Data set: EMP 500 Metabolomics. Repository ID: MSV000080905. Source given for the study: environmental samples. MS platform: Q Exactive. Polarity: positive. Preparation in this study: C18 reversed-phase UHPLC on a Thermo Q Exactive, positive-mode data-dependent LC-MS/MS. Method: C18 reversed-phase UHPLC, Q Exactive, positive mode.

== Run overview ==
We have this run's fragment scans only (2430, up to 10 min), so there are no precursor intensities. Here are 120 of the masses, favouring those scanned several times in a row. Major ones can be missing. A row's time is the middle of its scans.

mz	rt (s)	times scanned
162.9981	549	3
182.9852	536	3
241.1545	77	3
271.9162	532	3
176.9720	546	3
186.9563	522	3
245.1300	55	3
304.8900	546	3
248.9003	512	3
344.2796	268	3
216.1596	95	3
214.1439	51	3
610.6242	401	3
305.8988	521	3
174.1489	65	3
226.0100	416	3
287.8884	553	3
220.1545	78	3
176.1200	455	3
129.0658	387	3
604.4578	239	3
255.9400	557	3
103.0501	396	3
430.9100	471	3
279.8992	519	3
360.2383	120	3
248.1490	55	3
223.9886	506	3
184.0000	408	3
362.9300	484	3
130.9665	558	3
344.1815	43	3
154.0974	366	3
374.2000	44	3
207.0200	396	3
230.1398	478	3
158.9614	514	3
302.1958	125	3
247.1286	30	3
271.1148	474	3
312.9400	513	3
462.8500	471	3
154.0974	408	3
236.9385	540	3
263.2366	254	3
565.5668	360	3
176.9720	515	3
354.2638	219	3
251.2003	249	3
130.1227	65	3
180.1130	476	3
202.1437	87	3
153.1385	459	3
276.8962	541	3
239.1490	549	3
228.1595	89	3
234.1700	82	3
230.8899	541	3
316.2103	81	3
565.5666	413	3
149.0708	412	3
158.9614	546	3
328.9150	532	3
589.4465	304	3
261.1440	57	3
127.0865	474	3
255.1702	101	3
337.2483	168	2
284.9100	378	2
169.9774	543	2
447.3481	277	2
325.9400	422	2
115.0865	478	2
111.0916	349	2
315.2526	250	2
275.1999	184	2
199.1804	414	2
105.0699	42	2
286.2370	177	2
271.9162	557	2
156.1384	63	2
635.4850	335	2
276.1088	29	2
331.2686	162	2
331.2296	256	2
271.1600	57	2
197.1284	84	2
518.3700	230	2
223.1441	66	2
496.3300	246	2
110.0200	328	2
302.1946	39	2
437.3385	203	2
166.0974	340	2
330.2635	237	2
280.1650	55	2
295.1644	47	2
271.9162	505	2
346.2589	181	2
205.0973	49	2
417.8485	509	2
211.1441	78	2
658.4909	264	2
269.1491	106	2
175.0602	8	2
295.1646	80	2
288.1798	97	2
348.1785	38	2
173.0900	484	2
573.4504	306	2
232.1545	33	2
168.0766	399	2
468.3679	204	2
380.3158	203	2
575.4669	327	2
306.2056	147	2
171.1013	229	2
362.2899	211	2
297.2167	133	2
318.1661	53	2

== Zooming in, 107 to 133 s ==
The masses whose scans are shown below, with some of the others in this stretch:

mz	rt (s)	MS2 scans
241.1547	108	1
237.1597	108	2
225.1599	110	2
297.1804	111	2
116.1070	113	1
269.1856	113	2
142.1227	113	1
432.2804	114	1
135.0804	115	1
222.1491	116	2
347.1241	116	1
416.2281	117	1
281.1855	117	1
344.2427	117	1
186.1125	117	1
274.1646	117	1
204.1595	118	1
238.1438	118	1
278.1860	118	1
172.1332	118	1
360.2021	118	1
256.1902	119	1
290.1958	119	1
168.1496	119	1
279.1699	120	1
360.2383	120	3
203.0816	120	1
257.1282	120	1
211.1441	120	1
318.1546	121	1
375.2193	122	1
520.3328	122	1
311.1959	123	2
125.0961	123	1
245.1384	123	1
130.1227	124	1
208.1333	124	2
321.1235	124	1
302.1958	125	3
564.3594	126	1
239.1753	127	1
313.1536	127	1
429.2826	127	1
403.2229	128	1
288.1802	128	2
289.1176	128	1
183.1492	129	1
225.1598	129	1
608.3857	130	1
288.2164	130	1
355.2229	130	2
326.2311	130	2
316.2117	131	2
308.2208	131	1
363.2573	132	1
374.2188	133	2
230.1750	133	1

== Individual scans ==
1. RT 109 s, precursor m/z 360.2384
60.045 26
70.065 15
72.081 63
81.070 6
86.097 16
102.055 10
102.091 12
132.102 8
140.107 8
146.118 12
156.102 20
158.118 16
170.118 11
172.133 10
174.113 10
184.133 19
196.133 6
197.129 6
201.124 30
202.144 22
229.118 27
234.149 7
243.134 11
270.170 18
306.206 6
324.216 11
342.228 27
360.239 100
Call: C18H34NO6+; most likely C18H33NO6 as [M+H]+. No structure assigned. A better scan would help confirm this.
Fragment ions: 60.045 C2H6NO+; 70.065 C4H8N+; 72.081 C4H10N+; 81.070 C6H9+; 86.097 C5H12N+; 102.055 C4H8NO2+; 102.091 C5H12NO+; 132.102 C6H14NO2+; 140.107 C8H14NO+; 146.118 C7H16NO2+; 156.102 C8H14NO2+; 158.118 C8H16NO2+; 170.118 C9H16NO2+ (loss of C9H18O4); 172.133 C9H18NO2+ (loss of C9H16O4); 174.113 C8H16NO3+ (loss of C10H18O3); 184.133 C10H18NO2+ (loss of C8H16O4); 196.133 C11H18NO2+ (loss of C7H16O4); 202.144 C10H20NO3+ (loss of C8H14O3); 270.170 C14H24NO4+ (loss of C4H10O2); 306.206 C18H28NO3+ (loss of 3 H2O); 324.216 C18H30NO4+ (loss of 2 H2O); 342.228 C18H32NO5+ (loss of H2O); 360.239 C18H34NO6+ precursor

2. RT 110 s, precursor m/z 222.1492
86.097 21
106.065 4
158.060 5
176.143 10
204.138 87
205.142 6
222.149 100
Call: The ion is C13H20NO2+.
Fragment ions: 86.097 C5H12N+ (loss of C8H8O2); 106.065 C7H8N+ (loss of C6H12O2); 176.143 C12H18N+ (loss of CH2O2); 204.138 C13H18NO+ (loss of H2O); 222.149 C13H20NO2+ precursor

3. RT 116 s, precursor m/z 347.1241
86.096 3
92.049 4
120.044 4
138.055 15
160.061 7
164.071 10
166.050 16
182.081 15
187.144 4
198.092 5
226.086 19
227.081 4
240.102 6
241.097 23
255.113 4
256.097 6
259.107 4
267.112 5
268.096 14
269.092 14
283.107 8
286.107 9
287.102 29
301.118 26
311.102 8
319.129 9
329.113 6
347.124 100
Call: C17H19N2O6+; most likely C17H18N2O6 as [M+H]+. No structure assigned.
Fragment ions: 86.096 C5H12N+; 92.049 C6H6N+; 120.044 C7H6NO+; 138.055 C7H8NO2+; 160.061 C6H10NO4+ (loss of C11H9NO2); 164.071 C9H10NO2+ (loss of C8H9NO4); 166.050 C8H8NO3+ (loss of C9H11NO3); 182.081 C9H12NO3+ (loss of C8H7NO3); 198.092 C13H12NO+ (loss of C4H7NO5); 226.086 C14H12NO2+ (loss of C3H7NO4); 227.081 C13H11N2O2+ (loss of C4H8O4); 240.102 C15H14NO2+ (loss of C2H5NO4); 241.097 C14H13N2O2+ (loss of C3H6O4); 255.113 C15H15N2O2+ (loss of C2H4O4); 256.097 C15H14NO3+ (loss of C2H5NO3); 259.107 C14H15N2O3+ (loss of C3H4O3); 267.112 C16H15N2O2+ (loss of CH4O4); 268.096 C16H14NO3+ (loss of CH5NO3); 269.092 C15H13N2O3+ (loss of C2H6O3); 283.107 C16H15N2O3+ (loss of CH2O2 + H2O); 286.107 C16H16NO4+ (loss of CH3NO2); 287.102 C15H15N2O4+ (loss of C2H4O2); 301.118 C16H17N2O4+ (loss of CH2O2); 311.102 C17H15N2O4+ (loss of 2 H2O); 319.129 C16H19N2O5+ (loss of CO); 329.113 C17H17N2O5+ (loss of H2O); 347.124 C17H19N2O6+ precursor

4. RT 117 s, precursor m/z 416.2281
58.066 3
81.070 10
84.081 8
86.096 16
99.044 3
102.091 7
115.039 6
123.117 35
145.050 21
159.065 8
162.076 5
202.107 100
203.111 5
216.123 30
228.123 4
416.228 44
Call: C20H34NO8+; most likely C20H33NO8 as [M+H]+. No structure assigned.
Fragment ions: 81.070 C6H9+; 84.081 C5H10N+; 86.096 C5H12N+; 102.091 C5H12NO+; 115.039 C5H7O3+; 123.117 C9H15+; 145.050 C6H9O4+; 159.065 C7H11O4+; 162.076 C6H12NO4+; 202.107 C9H16NO4+; 216.123 C10H18NO4+; 416.228 C20H34NO8+ precursor

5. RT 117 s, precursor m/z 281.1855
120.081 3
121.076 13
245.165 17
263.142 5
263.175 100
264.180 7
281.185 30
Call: The ion is C15H25N2O3+.
Fragment ions: 121.076 C7H9N2+ (loss of C8H16O3); 245.165 C15H21N2O+ (loss of 2 H2O); 263.175 C15H23N2O2+ (loss of H2O); 281.185 C15H25N2O3+ precursor

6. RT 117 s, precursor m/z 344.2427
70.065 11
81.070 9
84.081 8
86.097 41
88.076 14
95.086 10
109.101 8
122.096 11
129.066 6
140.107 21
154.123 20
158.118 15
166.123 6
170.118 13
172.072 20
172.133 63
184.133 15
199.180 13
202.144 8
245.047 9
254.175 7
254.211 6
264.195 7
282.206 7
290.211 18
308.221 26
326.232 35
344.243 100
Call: C18H34NO5+; most likely C18H33NO5 as [M+H]+. No structure assigned.
Fragment ions: 70.065 C4H8N+; 81.070 C6H9+; 84.081 C5H10N+; 86.097 C5H12N+; 88.076 C4H10NO+; 95.086 C7H11+; 109.101 C8H13+; 122.096 C8H12N+; 140.107 C8H14NO+; 154.123 C9H16NO+ (loss of C9H18O4); 158.118 C8H16NO2+ (loss of C10H18O3); 166.123 C10H16NO+ (loss of C8H18O4); 170.118 C9H16NO2+ (loss of C9H18O3); 172.133 C9H18NO2+ (loss of C9H16O3); 184.133 C10H18NO2+ (loss of C8H16O3); 202.144 C10H20NO3+ (loss of C8H14O2); 254.175 C14H24NO3+ (loss of C4H10O2); 254.211 C15H28NO2+ (loss of C3H6O3); 264.195 C16H26NO2+; 282.206 C16H28NO3+ (loss of C2H6O2); 290.211 C18H28NO2+ (loss of 3 H2O); 308.221 C18H30NO3+ (loss of 2 H2O); 326.232 C18H32NO4+ (loss of H2O); 344.243 C18H34NO5+ precursor

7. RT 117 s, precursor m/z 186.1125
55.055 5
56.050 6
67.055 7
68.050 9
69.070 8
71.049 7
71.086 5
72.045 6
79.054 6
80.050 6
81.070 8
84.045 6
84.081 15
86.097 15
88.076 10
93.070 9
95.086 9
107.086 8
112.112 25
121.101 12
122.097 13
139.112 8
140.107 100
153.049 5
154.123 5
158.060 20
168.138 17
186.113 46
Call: C9H16NO3+; most likely C9H15NO3 as [M+H]+. No structure assigned.
Candidates for C9H15NO3 [M+H]+, with the chance of each: CCCCCC(C=O)=NCC(=O)O (in silico) (0.13); none of these (0.87)
Fragment ions: 55.055 C4H7+ (loss of C5H9NO3); 56.050 C3H6N+ (loss of C6H10O3); 67.055 C5H7+ (loss of C4H9NO3); 68.050 C4H6N+ (loss of C5H10O3); 69.070 C5H9+ (loss of C4H7NO3); 71.049 C4H7O+ (loss of C5H9NO2); 71.086 C5H11+ (loss of C4H5NO3); 72.045 C3H6NO+ (loss of C6H10O2); 79.054 C6H7+ (loss of C3H9NO3); 80.050 C5H6N+ (loss of C4H10O3); 81.070 C6H9+ (loss of C3H7NO3); 84.045 C4H6NO+ (loss of C5H10O2); 84.081 C5H10N+ (loss of C4H6O3); 86.097 C5H12N+ (loss of C4H4O3); 88.076 C4H10NO+ (loss of C5H6O2); 93.070 C7H9+ (loss of C2H7NO3); 95.086 C7H11+ (loss of C2H5NO3); 107.086 C8H11+ (loss of CH5NO3); 112.112 C7H14N+ (loss of C2H2O3); 122.097 C8H12N+ (loss of CH2O2 + H2O); 140.107 C8H14NO+ (loss of CH2O2); 186.113 C9H16NO3+ precursor

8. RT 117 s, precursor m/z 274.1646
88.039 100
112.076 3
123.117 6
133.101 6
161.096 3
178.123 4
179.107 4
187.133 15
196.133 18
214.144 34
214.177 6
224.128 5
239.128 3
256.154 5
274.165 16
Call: C13H24NO5+; most likely C13H23NO5 as [M+H]+. No structure assigned.
Fragment ions: 88.039 C3H6NO2+ (loss of C10H18O3); 123.117 C9H15+ (loss of C4H9NO5); 133.101 C10H13+; 187.133 C10H19O3+ (loss of C3H5NO2); 196.133 C11H18NO2+ (loss of C2H6O3); 214.144 C11H20NO3+ (loss of C2H4O2); 224.128 C12H18NO3+; 256.154 C13H22NO4+ (loss of H2O); 274.165 C13H24NO5+ precursor

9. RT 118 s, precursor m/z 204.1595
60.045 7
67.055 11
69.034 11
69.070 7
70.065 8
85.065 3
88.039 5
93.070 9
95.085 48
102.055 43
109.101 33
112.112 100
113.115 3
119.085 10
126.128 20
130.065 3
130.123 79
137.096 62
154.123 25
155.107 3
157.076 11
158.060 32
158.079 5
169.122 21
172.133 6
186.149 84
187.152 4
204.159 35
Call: The ion is C10H22NO3+.
Fragment ions: 60.045 C2H6NO+ (loss of C8H16O2); 67.055 C5H7+; 69.034 C4H5O+; 69.070 C5H9+ (loss of C5H13NO3); 70.065 C4H8N+ (loss of C6H14O3); 88.039 C3H6NO2+ (loss of C7H16O); 93.070 C7H9+; 95.085 C7H11+; 102.055 C4H8NO2+ (loss of C6H14O); 109.101 C8H13+; 112.112 C7H14N+ (loss of C3H8O3); 119.085 C9H11+; 126.128 C8H16N+ (loss of C2H6O3); 130.123 C7H16NO+ (loss of C3H6O2); 137.096 C9H13O+; 154.123 C9H16NO+; 169.122 C10H17O2+ (loss of H2O + NH3); 172.133 C9H18NO2+ (loss of CH4O); 186.149 C10H20NO2+ (loss of H2O); 204.159 C10H22NO3+ precursor

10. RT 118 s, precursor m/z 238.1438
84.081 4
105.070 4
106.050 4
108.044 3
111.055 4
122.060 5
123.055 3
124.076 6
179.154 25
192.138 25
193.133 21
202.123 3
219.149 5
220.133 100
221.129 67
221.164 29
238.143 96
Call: Tentative composition C13H20NO3+.

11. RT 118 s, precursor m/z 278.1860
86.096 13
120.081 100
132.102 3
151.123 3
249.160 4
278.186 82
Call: Tentative formulas, best first: C15H24N3O2+, score 0.82. Top candidate: [M+H]+ of C15H23N3O2. If C15H24N3O2+: fragments: 120.081 C8H10N+, 86.096 C5H12N+.

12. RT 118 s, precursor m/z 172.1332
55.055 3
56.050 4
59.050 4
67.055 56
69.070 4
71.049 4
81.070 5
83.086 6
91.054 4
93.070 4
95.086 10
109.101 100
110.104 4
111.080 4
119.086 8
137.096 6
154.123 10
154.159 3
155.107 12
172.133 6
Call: The ion is C9H18NO2+.
Fragment ions: 67.055 C5H7+ (loss of C4H11NO2); 81.070 C6H9+ (loss of C3H9NO2); 83.086 C6H11+ (loss of C3H7NO2); 95.086 C7H11+ (loss of C2H7NO2); 109.101 C8H13+ (loss of CH5NO2); 111.080 C7H11O+ (loss of C2H7NO); 119.086 C9H11+ (loss of 2 H2O + NH3); 137.096 C9H13O+ (loss of H2O + NH3); 154.123 C9H16NO+ (loss of H2O); 155.107 C9H15O2+ (loss of NH3); 172.133 C9H18NO2+ precursor

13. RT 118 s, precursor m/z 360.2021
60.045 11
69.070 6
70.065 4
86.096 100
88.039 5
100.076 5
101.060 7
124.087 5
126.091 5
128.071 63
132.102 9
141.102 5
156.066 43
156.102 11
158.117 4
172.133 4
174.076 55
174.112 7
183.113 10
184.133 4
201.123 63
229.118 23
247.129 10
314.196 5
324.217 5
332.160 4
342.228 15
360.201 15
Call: C17H30NO7+; most likely C17H29NO7 as [M+H]+. No structure assigned. A better scan would help confirm this.
Fragment ions: 60.045 C2H6NO+; 69.070 C5H9+; 86.096 C5H12N+; 88.039 C3H6NO2+; 100.076 C5H10NO+; 101.060 C5H9O2+; 126.091 C7H12NO+; 128.071 C6H10NO2+; 132.102 C6H14NO2+; 156.066 C7H10NO3+; 156.102 C8H14NO2+; 172.133 C9H18NO2+ (loss of C8H12O5); 174.076 C7H12NO4+ (loss of C10H18O3); 174.112 C8H16NO3+ (loss of C9H14O4); 314.196 C16H28NO5+ (loss of CH2O2); 360.201 C17H30NO7+ precursor

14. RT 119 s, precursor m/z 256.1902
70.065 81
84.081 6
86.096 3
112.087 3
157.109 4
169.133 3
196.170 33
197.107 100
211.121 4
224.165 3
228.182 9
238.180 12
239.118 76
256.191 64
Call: C14H26NO3+; most likely C14H25NO3 as [M+H]+. No structure assigned.

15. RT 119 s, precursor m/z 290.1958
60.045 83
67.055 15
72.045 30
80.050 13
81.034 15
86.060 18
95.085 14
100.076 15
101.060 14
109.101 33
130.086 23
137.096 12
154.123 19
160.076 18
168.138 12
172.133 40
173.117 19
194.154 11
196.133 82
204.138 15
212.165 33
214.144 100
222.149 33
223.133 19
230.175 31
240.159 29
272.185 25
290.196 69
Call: C14H28NO5+; most likely C14H27NO5 as [M+H]+. No structure assigned.
Fragment ions: 60.045 C2H6NO+; 67.055 C5H7+; 72.045 C3H6NO+; 80.050 C5H6N+; 81.034 C5H5O+; 86.060 C4H8NO+; 95.085 C7H11+ (loss of C7H17NO5); 100.076 C5H10NO+ (loss of C9H18O4); 101.060 C5H9O2+ (loss of C9H19NO3); 109.101 C8H13+ (loss of C6H15NO5); 130.086 C6H12NO2+ (loss of C8H16O3); 137.096 C9H13O+; 154.123 C9H16NO+ (loss of C5H12O4); 168.138 C10H18NO+ (loss of C4H10O4); 172.133 C9H18NO2+ (loss of C5H10O3); 173.117 C9H17O3+ (loss of C5H11NO2); 194.154 C12H20NO+; 196.133 C11H18NO2+; 204.138 C13H18NO+; 212.165 C12H22NO2+ (loss of C2H6O3); 214.144 C11H20NO3+ (loss of C3H8O2); 222.149 C13H20NO2+; 223.133 C13H19O3+; 230.175 C12H24NO3+ (loss of C2H4O2); 240.159 C13H22NO3+; 272.185 C14H26NO4+ (loss of H2O); 290.196 C14H28NO5+ precursor

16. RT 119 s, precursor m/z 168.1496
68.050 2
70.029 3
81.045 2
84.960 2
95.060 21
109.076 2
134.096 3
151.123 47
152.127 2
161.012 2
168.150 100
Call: C9H18N3+; most likely C9H17N3 as [M+H]+. No structure assigned.
Fragment ions: 68.050 C4H6N+ (loss of C5H12N2); 95.060 C5H7N2+ (loss of C4H11N); 109.076 C6H9N2+ (loss of C3H9N); 151.123 C9H15N2+ (loss of NH3); 168.150 C9H18N3+ precursor

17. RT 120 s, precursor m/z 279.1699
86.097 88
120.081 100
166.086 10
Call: The ion is C15H23N2O3+. Class: Carboxylic acids and derivatives.
Fragment ions: 86.097 C5H12N+ (loss of C10H11NO3); 120.081 C8H10N+ (loss of C7H13NO3); 166.086 C9H12NO2+ (loss of C6H11NO)

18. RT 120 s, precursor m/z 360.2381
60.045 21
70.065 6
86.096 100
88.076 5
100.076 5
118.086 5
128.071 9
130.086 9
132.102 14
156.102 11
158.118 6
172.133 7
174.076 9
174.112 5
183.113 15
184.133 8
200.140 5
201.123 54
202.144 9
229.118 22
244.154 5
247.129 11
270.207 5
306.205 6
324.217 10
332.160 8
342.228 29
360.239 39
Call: C18H34NO6+; most likely C18H33NO6 as [M+H]+. No structure assigned. A better scan would help confirm this.
Fragment ions: 60.045 C2H6NO+; 70.065 C4H8N+; 86.096 C5H12N+; 88.076 C4H10NO+; 100.076 C5H10NO+; 118.086 C5H12NO2+; 128.071 C6H10NO2+; 130.086 C6H12NO2+; 132.102 C6H14NO2+; 156.102 C8H14NO2+; 158.118 C8H16NO2+; 172.133 C9H18NO2+ (loss of C9H16O4); 174.076 C7H12NO4+ (loss of C11H22O2); 174.112 C8H16NO3+ (loss of C10H18O3); 184.133 C10H18NO2+ (loss of C8H16O4); 202.144 C10H20NO3+ (loss of C8H14O3); 244.154 C12H22NO4+ (loss of C6H12O2); 270.207 C15H28NO3+ (loss of C3H6O3); 306.205 C18H28NO3+ (loss of 3 H2O); 324.217 C18H30NO4+ (loss of 2 H2O); 342.228 C18H32NO5+ (loss of H2O); 360.239 C18H34NO6+ precursor

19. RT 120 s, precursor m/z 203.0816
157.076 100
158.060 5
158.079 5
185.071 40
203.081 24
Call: C11H11N2O2+; most likely C11H10N2O2 as [M+H]+. No structure assigned.
Fragment ions: 157.076 C10H9N2+ (loss of CH2O2); 158.060 C10H8NO+ (loss of CH3NO); 185.071 C11H9N2O+ (loss of H2O); 203.081 C11H11N2O2+ precursor

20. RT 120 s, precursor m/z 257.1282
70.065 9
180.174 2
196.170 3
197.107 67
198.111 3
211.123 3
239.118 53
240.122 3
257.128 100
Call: The ion is C15H17N2O2+.
Fragment ions: 70.065 C4H8N+ (loss of C11H9NO2); 197.107 C13H13N2+ (loss of C2H4O2); 211.123 C14H15N2+ (loss of CH2O2); 239.118 C15H15N2O+ (loss of H2O); 257.128 C15H17N2O2+ precursor

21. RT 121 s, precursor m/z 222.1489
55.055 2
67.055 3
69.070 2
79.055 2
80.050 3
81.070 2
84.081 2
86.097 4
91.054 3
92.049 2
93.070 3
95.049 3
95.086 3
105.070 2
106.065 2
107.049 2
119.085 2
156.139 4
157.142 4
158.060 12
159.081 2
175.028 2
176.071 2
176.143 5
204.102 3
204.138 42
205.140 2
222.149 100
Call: The ion is C13H20NO2+.
Fragment ions: 55.055 C4H7+ (loss of C9H13NO2); 67.055 C5H7+ (loss of C8H13NO2); 69.070 C5H9+ (loss of C8H11NO2); 79.055 C6H7+ (loss of C7H13NO2); 80.050 C5H6N+ (loss of C8H14O2); 81.070 C6H9+ (loss of C7H11NO2); 84.081 C5H10N+ (loss of C8H10O2); 86.097 C5H12N+ (loss of C8H8O2); 91.054 C7H7+ (loss of C6H13NO2); 92.049 C6H6N+ (loss of C7H14O2); 93.070 C7H9+ (loss of C6H11NO2); 95.049 C6H7O+ (loss of C7H13NO); 95.086 C7H11+ (loss of C6H9NO2); 105.070 C8H9+ (loss of C5H11NO2); 106.065 C7H8N+ (loss of C6H12O2); 107.049 C7H7O+ (loss of C6H13NO); 119.085 C9H11+ (loss of C4H9NO2); 156.139 C9H18NO+ (loss of C4H2O); 159.081 C11H11O+; 176.143 C12H18N+ (loss of CH2O2); 204.138 C13H18NO+ (loss of H2O); 222.149 C13H20NO2+ precursor

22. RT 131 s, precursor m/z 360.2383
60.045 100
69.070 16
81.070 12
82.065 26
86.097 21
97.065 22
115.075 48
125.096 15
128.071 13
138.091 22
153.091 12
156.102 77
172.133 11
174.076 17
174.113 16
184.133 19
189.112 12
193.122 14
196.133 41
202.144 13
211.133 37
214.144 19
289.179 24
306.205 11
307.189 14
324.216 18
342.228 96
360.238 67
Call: C18H34NO6+; most likely C18H33NO6 as [M+H]+. No structure assigned.
Fragment ions: 60.045 C2H6NO+; 69.070 C5H9+; 81.070 C6H9+; 82.065 C5H8N+; 86.097 C5H12N+; 97.065 C6H9O+; 115.075 C6H11O2+; 125.096 C8H13O+; 128.071 C6H10NO2+; 138.091 C8H12NO+; 153.091 C9H13O2+; 156.102 C8H14NO2+; 172.133 C9H18NO2+ (loss of C9H16O4); 174.076 C7H12NO4+ (loss of C11H22O2); 174.113 C8H16NO3+ (loss of C10H18O3); 184.133 C10H18NO2+ (loss of C8H16O4); 189.112 C9H17O4+ (loss of C9H17NO2); 193.122 C12H17O2+; 196.133 C11H18NO2+ (loss of C7H16O4); 202.144 C10H20NO3+ (loss of C8H14O3); 211.133 C12H19O3+ (loss of C6H15NO3); 214.144 C11H20NO3+ (loss of C7H14O3); 289.179 C18H25O3+; 306.205 C18H28NO3+ (loss of 3 H2O); 307.189 C18H27O4+ (loss of 2 H2O + NH3); 324.216 C18H30NO4+ (loss of 2 H2O); 342.228 C18H32NO5+ (loss of H2O); 360.238 C18H34NO6+ precursor

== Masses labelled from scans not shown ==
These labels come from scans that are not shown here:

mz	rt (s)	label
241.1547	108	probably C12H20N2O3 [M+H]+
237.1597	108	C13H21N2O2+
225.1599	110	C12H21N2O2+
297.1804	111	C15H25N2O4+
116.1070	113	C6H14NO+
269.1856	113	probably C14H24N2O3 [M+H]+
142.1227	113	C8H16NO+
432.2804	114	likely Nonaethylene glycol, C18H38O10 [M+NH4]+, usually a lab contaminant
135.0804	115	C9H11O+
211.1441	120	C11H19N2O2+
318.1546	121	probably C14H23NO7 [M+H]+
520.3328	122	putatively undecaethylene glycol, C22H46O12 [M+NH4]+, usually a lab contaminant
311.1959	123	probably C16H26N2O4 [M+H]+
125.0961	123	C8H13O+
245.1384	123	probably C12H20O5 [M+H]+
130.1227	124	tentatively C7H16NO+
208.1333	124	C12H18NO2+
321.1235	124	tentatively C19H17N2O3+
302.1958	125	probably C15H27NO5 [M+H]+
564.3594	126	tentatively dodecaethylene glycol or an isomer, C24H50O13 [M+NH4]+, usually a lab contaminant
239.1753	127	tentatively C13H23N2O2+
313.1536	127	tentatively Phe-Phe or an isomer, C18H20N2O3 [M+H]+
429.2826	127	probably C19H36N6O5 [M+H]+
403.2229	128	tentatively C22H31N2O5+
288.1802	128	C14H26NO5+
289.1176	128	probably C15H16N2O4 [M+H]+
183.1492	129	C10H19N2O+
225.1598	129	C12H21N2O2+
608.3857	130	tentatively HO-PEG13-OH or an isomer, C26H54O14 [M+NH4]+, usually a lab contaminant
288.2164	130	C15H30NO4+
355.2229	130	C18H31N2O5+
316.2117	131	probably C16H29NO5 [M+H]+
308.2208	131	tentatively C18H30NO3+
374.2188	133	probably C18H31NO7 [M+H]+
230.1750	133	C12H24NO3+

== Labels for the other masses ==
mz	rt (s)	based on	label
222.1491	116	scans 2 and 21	C13H20NO2+
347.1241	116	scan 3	probably C17H18N2O6 [M+H]+
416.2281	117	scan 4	probably C20H33NO8 [M+H]+
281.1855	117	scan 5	C15H25N2O3+
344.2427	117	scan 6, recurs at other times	probably C18H33NO5 [M+H]+ (perhaps background, or a peak's tail)
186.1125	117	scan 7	probably C9H15NO3 [M+H]+
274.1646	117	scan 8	probably C13H23NO5 [M+H]+
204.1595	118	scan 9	C10H22NO3+
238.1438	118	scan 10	tentatively C13H20NO3+
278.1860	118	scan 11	unlabelled
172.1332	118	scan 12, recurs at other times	C9H18NO2+ (perhaps background, or a peak's tail)
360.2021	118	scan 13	probably C17H29NO7 [M+H]+
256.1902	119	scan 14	probably C14H25NO3 [M+H]+
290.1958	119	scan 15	probably C14H27NO5 [M+H]+
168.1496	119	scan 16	probably C9H17N3 [M+H]+
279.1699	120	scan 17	C15H23N2O3+
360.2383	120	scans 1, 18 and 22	probably C18H33NO6 [M+H]+
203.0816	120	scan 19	probably C11H10N2O2 [M+H]+
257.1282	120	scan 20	C15H17N2O2+
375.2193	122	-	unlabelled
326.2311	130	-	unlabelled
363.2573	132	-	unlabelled